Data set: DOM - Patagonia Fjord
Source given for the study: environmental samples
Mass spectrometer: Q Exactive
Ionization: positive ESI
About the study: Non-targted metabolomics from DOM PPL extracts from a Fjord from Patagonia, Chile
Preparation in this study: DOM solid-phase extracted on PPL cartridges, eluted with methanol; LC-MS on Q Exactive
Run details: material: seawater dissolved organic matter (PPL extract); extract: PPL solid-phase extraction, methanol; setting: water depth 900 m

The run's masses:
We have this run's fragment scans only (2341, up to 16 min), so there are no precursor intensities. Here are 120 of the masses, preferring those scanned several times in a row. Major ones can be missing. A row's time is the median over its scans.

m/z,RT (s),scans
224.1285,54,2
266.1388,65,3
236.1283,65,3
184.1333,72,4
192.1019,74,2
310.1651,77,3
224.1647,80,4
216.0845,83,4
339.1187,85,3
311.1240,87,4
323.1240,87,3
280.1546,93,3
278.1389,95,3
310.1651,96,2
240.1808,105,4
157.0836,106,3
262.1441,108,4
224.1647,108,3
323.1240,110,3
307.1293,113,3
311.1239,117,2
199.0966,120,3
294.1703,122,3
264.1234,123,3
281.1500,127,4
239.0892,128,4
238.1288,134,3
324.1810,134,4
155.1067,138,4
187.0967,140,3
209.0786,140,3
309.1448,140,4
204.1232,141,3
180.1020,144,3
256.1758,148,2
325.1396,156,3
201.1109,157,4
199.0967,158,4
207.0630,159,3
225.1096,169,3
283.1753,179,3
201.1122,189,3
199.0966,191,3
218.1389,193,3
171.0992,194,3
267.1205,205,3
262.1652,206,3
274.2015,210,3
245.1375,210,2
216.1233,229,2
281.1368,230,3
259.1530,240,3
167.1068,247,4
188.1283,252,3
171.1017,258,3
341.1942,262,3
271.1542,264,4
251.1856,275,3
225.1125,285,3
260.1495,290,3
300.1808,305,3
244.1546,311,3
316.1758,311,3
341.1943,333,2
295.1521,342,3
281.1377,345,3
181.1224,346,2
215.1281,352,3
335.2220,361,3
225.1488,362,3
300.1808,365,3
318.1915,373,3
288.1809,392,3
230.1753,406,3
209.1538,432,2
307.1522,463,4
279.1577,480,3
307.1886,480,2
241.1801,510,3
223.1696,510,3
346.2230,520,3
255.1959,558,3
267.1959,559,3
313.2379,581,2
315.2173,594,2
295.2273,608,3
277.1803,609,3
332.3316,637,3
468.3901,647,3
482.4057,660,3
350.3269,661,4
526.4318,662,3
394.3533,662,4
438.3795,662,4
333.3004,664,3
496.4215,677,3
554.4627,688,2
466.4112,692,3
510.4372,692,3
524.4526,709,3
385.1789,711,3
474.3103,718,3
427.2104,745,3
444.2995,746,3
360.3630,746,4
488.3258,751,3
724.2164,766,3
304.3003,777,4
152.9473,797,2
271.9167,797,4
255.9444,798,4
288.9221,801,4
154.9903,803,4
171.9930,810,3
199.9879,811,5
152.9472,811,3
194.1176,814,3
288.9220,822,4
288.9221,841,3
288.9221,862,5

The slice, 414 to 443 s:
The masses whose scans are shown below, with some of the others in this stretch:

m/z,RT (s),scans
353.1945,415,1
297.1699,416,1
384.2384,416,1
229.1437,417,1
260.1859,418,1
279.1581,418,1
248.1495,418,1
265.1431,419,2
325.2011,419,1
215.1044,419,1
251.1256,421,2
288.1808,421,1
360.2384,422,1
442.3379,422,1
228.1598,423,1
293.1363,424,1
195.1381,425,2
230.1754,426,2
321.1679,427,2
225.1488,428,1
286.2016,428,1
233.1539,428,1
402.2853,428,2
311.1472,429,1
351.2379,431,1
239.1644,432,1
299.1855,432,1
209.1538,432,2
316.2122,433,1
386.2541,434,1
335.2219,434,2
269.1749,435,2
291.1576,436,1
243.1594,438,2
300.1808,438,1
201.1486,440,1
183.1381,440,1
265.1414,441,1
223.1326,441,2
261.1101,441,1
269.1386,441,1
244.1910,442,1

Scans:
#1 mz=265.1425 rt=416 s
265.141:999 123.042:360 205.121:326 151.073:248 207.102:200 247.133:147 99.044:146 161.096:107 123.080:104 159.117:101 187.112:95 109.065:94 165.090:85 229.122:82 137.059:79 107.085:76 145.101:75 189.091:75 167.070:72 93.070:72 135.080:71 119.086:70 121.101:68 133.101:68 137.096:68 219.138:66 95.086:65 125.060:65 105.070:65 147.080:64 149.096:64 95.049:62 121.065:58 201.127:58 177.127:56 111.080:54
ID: Ion formula probably C13H22NaO4+. This ion alone may not settle the call. (p = 0.71).
Peaks: m/z 265.141 precursor; m/z 205.121 C11H18NaO2+; m/z 187.112 C13H15O+; m/z 177.127 C12H17O+; m/z 167.070 C9H11O3+; m/z 161.096 C11H13O+; m/z 159.117 C12H15+; m/z 151.073 C7H12NaO2+; m/z 149.096 C10H13O+; m/z 147.080 C10H11O+; m/z 145.101 C11H13+; m/z 137.096 C9H13O+; m/z 137.059 C8H9O2+; m/z 125.060 C7H9O2+; m/z 123.042 C5H8NaO2+; m/z 121.065 C8H9O+; m/z 119.086 C9H11+; m/z 111.080 C7H11O+; m/z 109.065 C7H9O+; m/z 107.085 C8H11+; m/z 105.070 C8H9+; m/z 99.044 C5H7O2+; m/z 95.086 C7H11+; m/z 95.049 C6H7O+; m/z 93.070 C7H9+

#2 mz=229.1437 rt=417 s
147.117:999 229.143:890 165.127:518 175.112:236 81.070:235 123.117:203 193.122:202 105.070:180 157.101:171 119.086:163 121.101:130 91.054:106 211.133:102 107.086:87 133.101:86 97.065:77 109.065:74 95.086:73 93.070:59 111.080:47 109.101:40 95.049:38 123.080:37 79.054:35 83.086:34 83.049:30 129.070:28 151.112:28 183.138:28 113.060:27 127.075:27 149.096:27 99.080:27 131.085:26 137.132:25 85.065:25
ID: Probably FA 12:2;O2, C12H20O4, as [M+H]+. (p = 0.75).
Peaks: m/z 229.143 precursor; m/z 211.133 C12H19O3+; m/z 193.122 C12H17O2+; m/z 175.112 C12H15O+; m/z 165.127 C11H17O+; m/z 157.101 C12H13+; m/z 147.117 C11H15+; m/z 123.117 C9H15+; m/z 119.086 C9H11+; m/z 111.080 C7H11O+; m/z 109.065 C7H9O+; m/z 107.086 C8H11+; m/z 105.070 C8H9+; m/z 97.065 C6H9O+; m/z 95.086 C7H11+; m/z 93.070 C7H9+; m/z 91.054 C7H7+; m/z 81.070 C6H9+

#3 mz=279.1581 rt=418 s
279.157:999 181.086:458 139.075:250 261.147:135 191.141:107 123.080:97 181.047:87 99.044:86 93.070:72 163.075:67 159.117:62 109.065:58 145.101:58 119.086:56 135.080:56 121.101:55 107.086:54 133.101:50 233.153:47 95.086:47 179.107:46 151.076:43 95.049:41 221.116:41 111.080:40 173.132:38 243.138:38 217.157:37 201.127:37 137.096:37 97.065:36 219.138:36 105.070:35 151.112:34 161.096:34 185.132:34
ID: Ion formula probably C14H24NaO4+. (p = 0.73).
Peaks: m/z 279.157 precursor; m/z 261.147 C14H22NaO3+; m/z 219.138 C14H19O2+; m/z 217.157 C13H22NaO+; m/z 201.127 C14H17O+; m/z 191.141 C11H20NaO+; m/z 185.132 C14H17+; m/z 181.086 C10H13O3+; m/z 181.047 C7H10NaO4+; m/z 179.107 C11H15O2+; m/z 173.132 C13H17+; m/z 161.096 C11H13O+; m/z 159.117 C12H15+; m/z 151.112 C10H15O+; m/z 151.076 C9H11O2+; m/z 145.101 C11H13+; m/z 139.075 C8H11O2+; m/z 137.096 C9H13O+; m/z 119.086 C9H11+; m/z 111.080 C7H11O+; m/z 109.065 C7H9O+; m/z 107.086 C8H11+; m/z 105.070 C8H9+; m/z 99.044 C5H7O2+; m/z 97.065 C6H9O+; m/z 95.086 C7H11+; m/z 95.049 C6H7O+; m/z 93.070 C7H9+

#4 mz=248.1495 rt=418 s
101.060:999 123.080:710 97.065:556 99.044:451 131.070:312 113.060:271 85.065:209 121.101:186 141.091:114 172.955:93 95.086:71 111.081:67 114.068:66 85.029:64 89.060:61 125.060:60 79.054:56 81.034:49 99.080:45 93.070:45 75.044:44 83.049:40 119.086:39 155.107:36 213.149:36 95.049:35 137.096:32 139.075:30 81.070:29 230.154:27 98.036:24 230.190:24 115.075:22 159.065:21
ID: Ion C11H22NO5+, likely [M+NH4]+ of C11H18O5; structure open. (p = 0.85).
Peaks: m/z 141.091 C8H13O2+; m/z 131.070 C6H11O3+; m/z 125.060 C7H9O2+; m/z 113.060 C6H9O2+; m/z 111.081 C7H11O+; m/z 101.060 C5H9O2+; m/z 99.080 C6H11O+; m/z 99.044 C5H7O2+; m/z 97.065 C6H9O+; m/z 95.086 C7H11+; m/z 93.070 C7H9+; m/z 89.060 C4H9O2+; m/z 85.065 C5H9O+; m/z 85.029 C4H5O2+; m/z 83.049 C5H7O+; m/z 81.034 C5H5O+; m/z 79.054 C6H7+; m/z 75.044 C3H7O2+

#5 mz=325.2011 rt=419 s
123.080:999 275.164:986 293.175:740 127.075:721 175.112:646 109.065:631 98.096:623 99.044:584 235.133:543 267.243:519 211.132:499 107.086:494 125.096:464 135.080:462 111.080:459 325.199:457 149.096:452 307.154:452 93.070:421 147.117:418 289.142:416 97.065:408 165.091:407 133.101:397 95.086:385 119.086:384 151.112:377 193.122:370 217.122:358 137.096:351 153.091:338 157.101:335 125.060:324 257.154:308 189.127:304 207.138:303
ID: Ion formula probably C18H29O5+. (p = 0.66).
Peaks: m/z 325.199 precursor; m/z 293.175 C17H25O4+; m/z 275.164 C17H23O3+; m/z 257.154 C17H21O2+; m/z 235.133 C14H19O3+; m/z 211.132 C12H19O3+; m/z 207.138 C13H19O2+; m/z 193.122 C12H17O2+; m/z 189.127 C13H17O+; m/z 175.112 C12H15O+; m/z 165.091 C10H13O2+; m/z 157.101 C12H13+; m/z 153.091 C9H13O2+; m/z 151.112 C10H15O+; m/z 149.096 C10H13O+; m/z 147.117 C11H15+; m/z 137.096 C9H13O+; m/z 127.075 C7H11O2+; m/z 125.096 C8H13O+; m/z 125.060 C7H9O2+; m/z 119.086 C9H11+; m/z 111.080 C7H11O+; m/z 109.065 C7H9O+; m/z 107.086 C8H11+; m/z 99.044 C5H7O2+; m/z 97.065 C6H9O+; m/z 95.086 C7H11+; m/z 93.070 C7H9+

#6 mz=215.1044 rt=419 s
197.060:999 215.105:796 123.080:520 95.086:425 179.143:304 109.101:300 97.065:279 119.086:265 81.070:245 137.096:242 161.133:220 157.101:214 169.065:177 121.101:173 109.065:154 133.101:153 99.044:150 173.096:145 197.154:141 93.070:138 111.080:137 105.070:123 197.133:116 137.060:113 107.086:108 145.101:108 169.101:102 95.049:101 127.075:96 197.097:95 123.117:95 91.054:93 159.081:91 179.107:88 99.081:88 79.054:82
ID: Ion formula C12H16NaO2+; adduct and structure open. This ion alone may not settle the call. (p = 0.98).
Peaks: m/z 215.105 precursor; m/z 179.107 C11H15O2+; m/z 173.096 C12H13O+; m/z 159.081 C11H11O+; m/z 157.101 C12H13+; m/z 145.101 C11H13+; m/z 137.096 C9H13O+; m/z 137.060 C8H9O2+; m/z 127.075 C7H11O2+; m/z 123.117 C9H15+; m/z 119.086 C9H11+; m/z 111.080 C7H11O+; m/z 109.101 C8H13+; m/z 109.065 C7H9O+; m/z 107.086 C8H11+; m/z 105.070 C8H9+; m/z 99.081 C6H11O+; m/z 99.044 C5H7O2+; m/z 97.065 C6H9O+; m/z 95.086 C7H11+; m/z 95.049 C6H7O+; m/z 93.070 C7H9+; m/z 91.054 C7H7+; m/z 81.070 C6H9+; m/z 79.054 C6H7+

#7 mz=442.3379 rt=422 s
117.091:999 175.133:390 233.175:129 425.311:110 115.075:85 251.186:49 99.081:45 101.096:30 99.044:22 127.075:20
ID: Likely PPG (7), CC(O)COC(C)COC(C)COC(C)COC(C)COC(C)COC(C)CO or a close isomer (C21H44O8, [M+NH4]+). (p = 0.80). Class: Organooxygen compounds.
Possible structures for C21H44O8 [M+NH4]+ (probability): PPG (7), CC(O)COC(C)COC(C)COC(C)COC(C)COC(C)COC(C)CO, p=0.44; OCCCOCCCOCCCOCCCOCCCOCCCOCCCO, p=0.10; CC(O)COCC(C)OCC(C)OCC(C)OCC(C)OCC(C)OCC(C)O, p=0.07; not listed, p=0.39
Peaks: m/z 425.311 C21H45O8+; m/z 251.186 C12H27O5+; m/z 233.175 C12H25O4+; m/z 175.133 C9H19O3+; m/z 117.091 C6H13O2+; m/z 115.075 C6H11O2+; m/z 99.081 C6H11O+

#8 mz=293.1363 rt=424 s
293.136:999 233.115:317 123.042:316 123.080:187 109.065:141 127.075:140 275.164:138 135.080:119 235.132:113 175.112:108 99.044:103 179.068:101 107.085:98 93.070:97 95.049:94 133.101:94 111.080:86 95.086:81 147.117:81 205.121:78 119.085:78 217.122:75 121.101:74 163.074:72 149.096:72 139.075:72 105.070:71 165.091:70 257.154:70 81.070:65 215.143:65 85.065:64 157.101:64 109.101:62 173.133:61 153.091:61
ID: Ion formula probably C14H22NaO5+. (p = 0.79).
Peaks: m/z 293.136 precursor; m/z 233.115 C12H18NaO3+; m/z 217.122 C14H17O2+; m/z 205.121 C11H18NaO2+; m/z 179.068 C8H12NaO3+; m/z 175.112 C12H15O+; m/z 173.133 C13H17+; m/z 165.091 C10H13O2+; m/z 163.074 C8H12NaO2+; m/z 157.101 C12H13+; m/z 153.091 C9H13O2+; m/z 149.096 C10H13O+; m/z 147.117 C11H15+; m/z 139.075 C8H11O2+; m/z 127.075 C7H11O2+; m/z 123.042 C5H8NaO2+; m/z 119.085 C9H11+; m/z 111.080 C7H11O+; m/z 109.101 C8H13+; m/z 109.065 C7H9O+; m/z 107.085 C8H11+; m/z 105.070 C8H9+; m/z 99.044 C5H7O2+; m/z 95.086 C7H11+; m/z 95.049 C6H7O+; m/z 93.070 C7H9+; m/z 85.065 C5H9O+; m/z 81.070 C6H9+

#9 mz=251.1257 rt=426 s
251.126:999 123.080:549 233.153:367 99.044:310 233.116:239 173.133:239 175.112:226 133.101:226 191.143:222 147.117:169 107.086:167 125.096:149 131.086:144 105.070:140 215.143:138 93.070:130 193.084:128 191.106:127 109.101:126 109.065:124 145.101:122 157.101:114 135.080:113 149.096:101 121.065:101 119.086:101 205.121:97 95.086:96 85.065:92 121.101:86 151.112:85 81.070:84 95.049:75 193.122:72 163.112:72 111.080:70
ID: Ion C12H20NaO4+, likely [M+Na]+ of C12H20O4; structure open. (p = 0.85).
Peaks: m/z 251.126 precursor; m/z 205.121 C11H18NaO2+; m/z 193.122 C12H17O2+; m/z 193.084 C9H14NaO3+; m/z 175.112 C12H15O+; m/z 163.112 C11H15O+; m/z 157.101 C12H13+; m/z 151.112 C10H15O+; m/z 149.096 C10H13O+; m/z 147.117 C11H15+; m/z 145.101 C11H13+; m/z 131.086 C10H11+; m/z 125.096 C8H13O+; m/z 121.065 C8H9O+; m/z 119.086 C9H11+; m/z 111.080 C7H11O+; m/z 109.101 C8H13+; m/z 109.065 C7H9O+; m/z 107.086 C8H11+; m/z 105.070 C8H9+; m/z 99.044 C5H7O2+; m/z 95.086 C7H11+; m/z 95.049 C6H7O+; m/z 93.070 C7H9+; m/z 85.065 C5H9O+; m/z 81.070 C6H9+

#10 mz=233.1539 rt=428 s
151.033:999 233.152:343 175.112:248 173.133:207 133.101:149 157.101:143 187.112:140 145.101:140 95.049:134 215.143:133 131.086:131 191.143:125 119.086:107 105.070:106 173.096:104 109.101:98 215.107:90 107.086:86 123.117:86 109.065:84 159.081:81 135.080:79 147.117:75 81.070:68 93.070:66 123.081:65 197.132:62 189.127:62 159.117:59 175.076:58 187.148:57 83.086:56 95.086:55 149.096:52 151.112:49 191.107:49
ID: Ion formula C15H21O2+; adduct and structure open. (p = 1.00).
Peaks: m/z 233.152 precursor; m/z 215.143 C15H19O+; m/z 197.132 C15H17+; m/z 191.143 C13H19O+; m/z 191.107 C12H15O2+; m/z 189.127 C13H17O+; m/z 187.148 C14H19+; m/z 187.112 C13H15O+; m/z 175.112 C12H15O+; m/z 175.076 C11H11O2+; m/z 173.133 C13H17+; m/z 173.096 C12H13O+; m/z 159.117 C12H15+; m/z 159.081 C11H11O+; m/z 157.101 C12H13+; m/z 151.112 C10H15O+; m/z 149.096 C10H13O+; m/z 147.117 C11H15+; m/z 145.101 C11H13+; m/z 131.086 C10H11+; m/z 123.117 C9H15+; m/z 119.086 C9H11+; m/z 109.101 C8H13+; m/z 109.065 C7H9O+; m/z 107.086 C8H11+; m/z 105.070 C8H9+; m/z 95.086 C7H11+; m/z 95.049 C6H7O+; m/z 93.070 C7H9+; m/z 83.086 C6H11+; m/z 81.070 C6H9+

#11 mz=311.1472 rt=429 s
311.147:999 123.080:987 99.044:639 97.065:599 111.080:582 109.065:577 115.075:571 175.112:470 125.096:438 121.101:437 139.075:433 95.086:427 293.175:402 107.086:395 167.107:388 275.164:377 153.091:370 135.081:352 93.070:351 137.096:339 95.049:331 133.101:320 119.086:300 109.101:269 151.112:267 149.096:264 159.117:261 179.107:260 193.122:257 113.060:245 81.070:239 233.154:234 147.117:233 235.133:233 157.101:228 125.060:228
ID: Ion formula probably C14H24NaO6+. (p = 0.52).
Peaks: m/z 311.147 precursor; m/z 235.133 C14H19O3+; m/z 193.122 C12H17O2+; m/z 179.107 C11H15O2+; m/z 175.112 C12H15O+; m/z 167.107 C10H15O2+; m/z 159.117 C12H15+; m/z 157.101 C12H13+; m/z 153.091 C9H13O2+; m/z 151.112 C10H15O+; m/z 149.096 C10H13O+; m/z 147.117 C11H15+; m/z 139.075 C8H11O2+; m/z 137.096 C9H13O+; m/z 125.096 C8H13O+; m/z 125.060 C7H9O2+; m/z 119.086 C9H11+; m/z 115.075 C6H11O2+; m/z 113.060 C6H9O2+; m/z 111.080 C7H11O+; m/z 109.101 C8H13+; m/z 109.065 C7H9O+; m/z 107.086 C8H11+; m/z 99.044 C5H7O2+; m/z 97.065 C6H9O+; m/z 95.086 C7H11+; m/z 95.049 C6H7O+; m/z 93.070 C7H9+; m/z 81.070 C6H9+

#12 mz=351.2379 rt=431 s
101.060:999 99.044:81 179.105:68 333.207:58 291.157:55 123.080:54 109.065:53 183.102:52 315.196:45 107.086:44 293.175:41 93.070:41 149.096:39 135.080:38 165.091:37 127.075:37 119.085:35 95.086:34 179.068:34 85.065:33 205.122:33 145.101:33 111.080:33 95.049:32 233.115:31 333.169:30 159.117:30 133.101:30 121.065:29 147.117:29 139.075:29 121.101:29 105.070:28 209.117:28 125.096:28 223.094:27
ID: By mass alone: 109.065 C7H9O+, 101.060 C5H9O2+, 99.044 C5H7O2+. Formula candidates: C17H35O7+ 0.43. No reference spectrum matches.

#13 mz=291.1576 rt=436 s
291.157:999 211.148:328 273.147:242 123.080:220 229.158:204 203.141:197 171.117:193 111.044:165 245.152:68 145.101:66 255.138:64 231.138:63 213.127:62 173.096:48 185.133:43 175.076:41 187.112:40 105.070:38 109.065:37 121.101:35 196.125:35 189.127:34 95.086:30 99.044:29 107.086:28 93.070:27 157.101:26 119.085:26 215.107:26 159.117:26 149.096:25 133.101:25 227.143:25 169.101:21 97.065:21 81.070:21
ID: Ion formula probably C15H24NaO4+. (p = 0.74).
Peaks: m/z 291.157 precursor; m/z 245.152 C14H22NaO2+; m/z 231.138 C15H19O2+; m/z 213.127 C15H17O+; m/z 203.141 C12H20NaO+; m/z 196.125 C15H16+•; m/z 189.127 C13H17O+; m/z 187.112 C13H15O+; m/z 185.133 C14H17+; m/z 173.096 C12H13O+; m/z 171.117 C13H15+; m/z 169.101 C13H13+; m/z 159.117 C12H15+; m/z 157.101 C12H13+; m/z 149.096 C10H13O+; m/z 145.101 C11H13+; m/z 119.085 C9H11+; m/z 111.044 C6H7O2+; m/z 109.065 C7H9O+; m/z 107.086 C8H11+; m/z 105.070 C8H9+; m/z 99.044 C5H7O2+; m/z 97.065 C6H9O+; m/z 95.086 C7H11+; m/z 93.070 C7H9+; m/z 81.070 C6H9+

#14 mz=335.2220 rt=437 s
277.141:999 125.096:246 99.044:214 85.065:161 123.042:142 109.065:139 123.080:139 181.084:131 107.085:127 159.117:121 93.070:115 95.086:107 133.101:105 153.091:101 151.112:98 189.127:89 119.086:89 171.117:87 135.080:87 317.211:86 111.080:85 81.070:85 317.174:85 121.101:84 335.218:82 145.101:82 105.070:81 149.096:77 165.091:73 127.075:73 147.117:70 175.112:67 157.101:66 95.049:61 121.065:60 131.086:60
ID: Ion formula C20H31O4+; adduct and structure open. (p = 1.00).
Peaks: m/z 335.218 precursor; m/z 317.211 C20H29O3+; m/z 189.127 C13H17O+; m/z 175.112 C12H15O+; m/z 171.117 C13H15+; m/z 165.091 C10H13O2+; m/z 159.117 C12H15+; m/z 157.101 C12H13+; m/z 153.091 C9H13O2+; m/z 151.112 C10H15O+; m/z 149.096 C10H13O+; m/z 147.117 C11H15+; m/z 145.101 C11H13+; m/z 131.086 C10H11+; m/z 127.075 C7H11O2+; m/z 125.096 C8H13O+; m/z 121.065 C8H9O+; m/z 119.086 C9H11+; m/z 111.080 C7H11O+; m/z 109.065 C7H9O+; m/z 107.085 C8H11+; m/z 105.070 C8H9+; m/z 99.044 C5H7O2+; m/z 95.086 C7H11+; m/z 95.049 C6H7O+; m/z 93.070 C7H9+; m/z 85.065 C5H9O+; m/z 81.070 C6H9+

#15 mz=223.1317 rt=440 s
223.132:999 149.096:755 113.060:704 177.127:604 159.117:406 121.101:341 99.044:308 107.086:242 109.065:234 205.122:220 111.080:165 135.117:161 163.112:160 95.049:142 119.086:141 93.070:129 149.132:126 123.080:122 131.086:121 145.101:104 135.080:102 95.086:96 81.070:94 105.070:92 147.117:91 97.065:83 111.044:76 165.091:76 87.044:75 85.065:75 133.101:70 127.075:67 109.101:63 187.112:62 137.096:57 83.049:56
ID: By mass alone: 165.091 C10H13O2+, 163.112 C11H15O+, 159.117 C12H15+, 149.132 C11H17+, 149.096 C10H13O+, 147.117 C11H15+, 145.101 C11H13+, 137.096 C9H13O+, 135.117 C10H15+, 131.086 C10H11+, 127.075 C7H11O2+, 119.086 C9H11+, 113.060 C6H9O2+, 111.080 C7H11O+, 111.044 C6H7O2+, 109.101 C8H13+, 109.065 C7H9O+, 107.086 C8H11+, 105.070 C8H9+, 99.044 C5H7O2+, 97.065 C6H9O+, 95.086 C7H11+, 95.049 C6H7O+, 93.070 C7H9+, 87.044 C4H7O2+, 85.065 C5H9O+, 83.049 C5H7O+, 81.070 C6H9+. No confident formula. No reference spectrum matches.

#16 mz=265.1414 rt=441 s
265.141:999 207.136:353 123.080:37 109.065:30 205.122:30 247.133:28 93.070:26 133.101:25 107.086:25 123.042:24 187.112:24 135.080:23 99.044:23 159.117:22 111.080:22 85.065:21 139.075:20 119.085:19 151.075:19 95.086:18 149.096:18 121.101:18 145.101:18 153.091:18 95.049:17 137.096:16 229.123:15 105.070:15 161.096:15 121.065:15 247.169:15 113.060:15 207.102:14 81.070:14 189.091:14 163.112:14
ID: Ion C13H22NaO4+, likely [M+Na]+ of C13H22O4; structure open. This ion alone may not settle the call. (p = 0.85).
Peaks: m/z 265.141 precursor; m/z 207.136 C11H20NaO2+; m/z 205.122 C13H17O2+; m/z 187.112 C13H15O+; m/z 161.096 C11H13O+; m/z 159.117 C12H15+; m/z 153.091 C9H13O2+; m/z 151.075 C9H11O2+; m/z 149.096 C10H13O+; m/z 145.101 C11H13+; m/z 139.075 C8H11O2+; m/z 137.096 C9H13O+; m/z 123.042 C5H8NaO2+; m/z 121.065 C8H9O+; m/z 119.085 C9H11+; m/z 113.060 C6H9O2+; m/z 111.080 C7H11O+; m/z 109.065 C7H9O+; m/z 107.086 C8H11+; m/z 105.070 C8H9+; m/z 99.044 C5H7O2+; m/z 95.086 C7H11+; m/z 95.049 C6H7O+; m/z 93.070 C7H9+; m/z 85.065 C5H9O+

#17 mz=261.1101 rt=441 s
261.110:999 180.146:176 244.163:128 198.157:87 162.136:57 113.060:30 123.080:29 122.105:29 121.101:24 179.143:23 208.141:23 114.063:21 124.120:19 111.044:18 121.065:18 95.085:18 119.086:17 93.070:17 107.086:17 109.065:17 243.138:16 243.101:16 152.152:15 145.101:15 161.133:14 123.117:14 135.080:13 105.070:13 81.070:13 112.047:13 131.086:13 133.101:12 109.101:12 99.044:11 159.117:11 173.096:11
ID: Ion C13H18NaO4+, likely [M+Na]+ of C13H18O4; structure open.

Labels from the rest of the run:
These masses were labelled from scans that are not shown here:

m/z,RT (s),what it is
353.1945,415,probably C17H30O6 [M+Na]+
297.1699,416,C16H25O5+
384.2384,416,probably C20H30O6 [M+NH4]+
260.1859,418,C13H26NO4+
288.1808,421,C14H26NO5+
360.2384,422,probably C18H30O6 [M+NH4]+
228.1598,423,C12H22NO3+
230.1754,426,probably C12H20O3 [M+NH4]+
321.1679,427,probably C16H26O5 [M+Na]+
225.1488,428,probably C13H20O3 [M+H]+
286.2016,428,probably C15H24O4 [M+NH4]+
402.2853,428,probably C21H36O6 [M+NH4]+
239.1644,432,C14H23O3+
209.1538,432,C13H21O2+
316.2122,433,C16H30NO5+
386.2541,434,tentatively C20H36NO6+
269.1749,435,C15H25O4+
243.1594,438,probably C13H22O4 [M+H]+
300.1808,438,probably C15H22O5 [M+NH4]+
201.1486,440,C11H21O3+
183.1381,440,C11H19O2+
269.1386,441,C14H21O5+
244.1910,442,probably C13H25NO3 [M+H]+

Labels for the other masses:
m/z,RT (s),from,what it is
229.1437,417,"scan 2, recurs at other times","likely FA 12:2;O2, C12H20O4 [M+H]+ (perhaps background, or a peak's tail)"
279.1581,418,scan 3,tentatively C14H24NaO4+
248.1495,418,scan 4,probably C11H18O5 [M+NH4]+
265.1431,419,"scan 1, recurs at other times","tentatively C13H22NaO4+ (perhaps background, or a peak's tail)"
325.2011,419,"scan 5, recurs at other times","tentatively C18H29O5+ (perhaps background, or a peak's tail)"
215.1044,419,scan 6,probably C12H16NaO2+
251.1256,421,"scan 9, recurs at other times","probably C12H20O4 [M+Na]+ (perhaps background, or a peak's tail)"
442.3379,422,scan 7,"likely PPG (7) or an isomer, C21H44O8 [M+NH4]+, usually a lab contaminant"
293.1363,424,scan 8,tentatively C14H22NaO5+
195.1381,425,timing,probably [M+H-H2O]+ of the molecule that gives 230.1754 (C12H20O3)
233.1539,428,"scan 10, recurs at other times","C15H21O2+ (perhaps background, or a peak's tail)"
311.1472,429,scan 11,tentatively C14H24NaO6+
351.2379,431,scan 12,unknown
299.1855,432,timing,probably [M+H]+ of the molecule that gives 321.1679 (C16H26O5)
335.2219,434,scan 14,C20H31O4+
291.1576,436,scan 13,tentatively C15H24NaO4+
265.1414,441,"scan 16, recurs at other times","probably C13H22O4 [M+Na]+ (perhaps background, or a peak's tail)"
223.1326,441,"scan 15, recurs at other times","unknown (perhaps background, or a peak's tail)"
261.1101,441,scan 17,probably C13H18O4 [M+Na]+

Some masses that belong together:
- At 426 s, 2 masses probably come from one molecule, C12H20O3: 230.1754 [M+NH4]+ and 195.1381 [M+H-H2O]+.
- At 427 s, 2 masses probably come from one molecule, C16H26O5: 321.1679 [M+Na]+ and 299.1855 [M+H]+.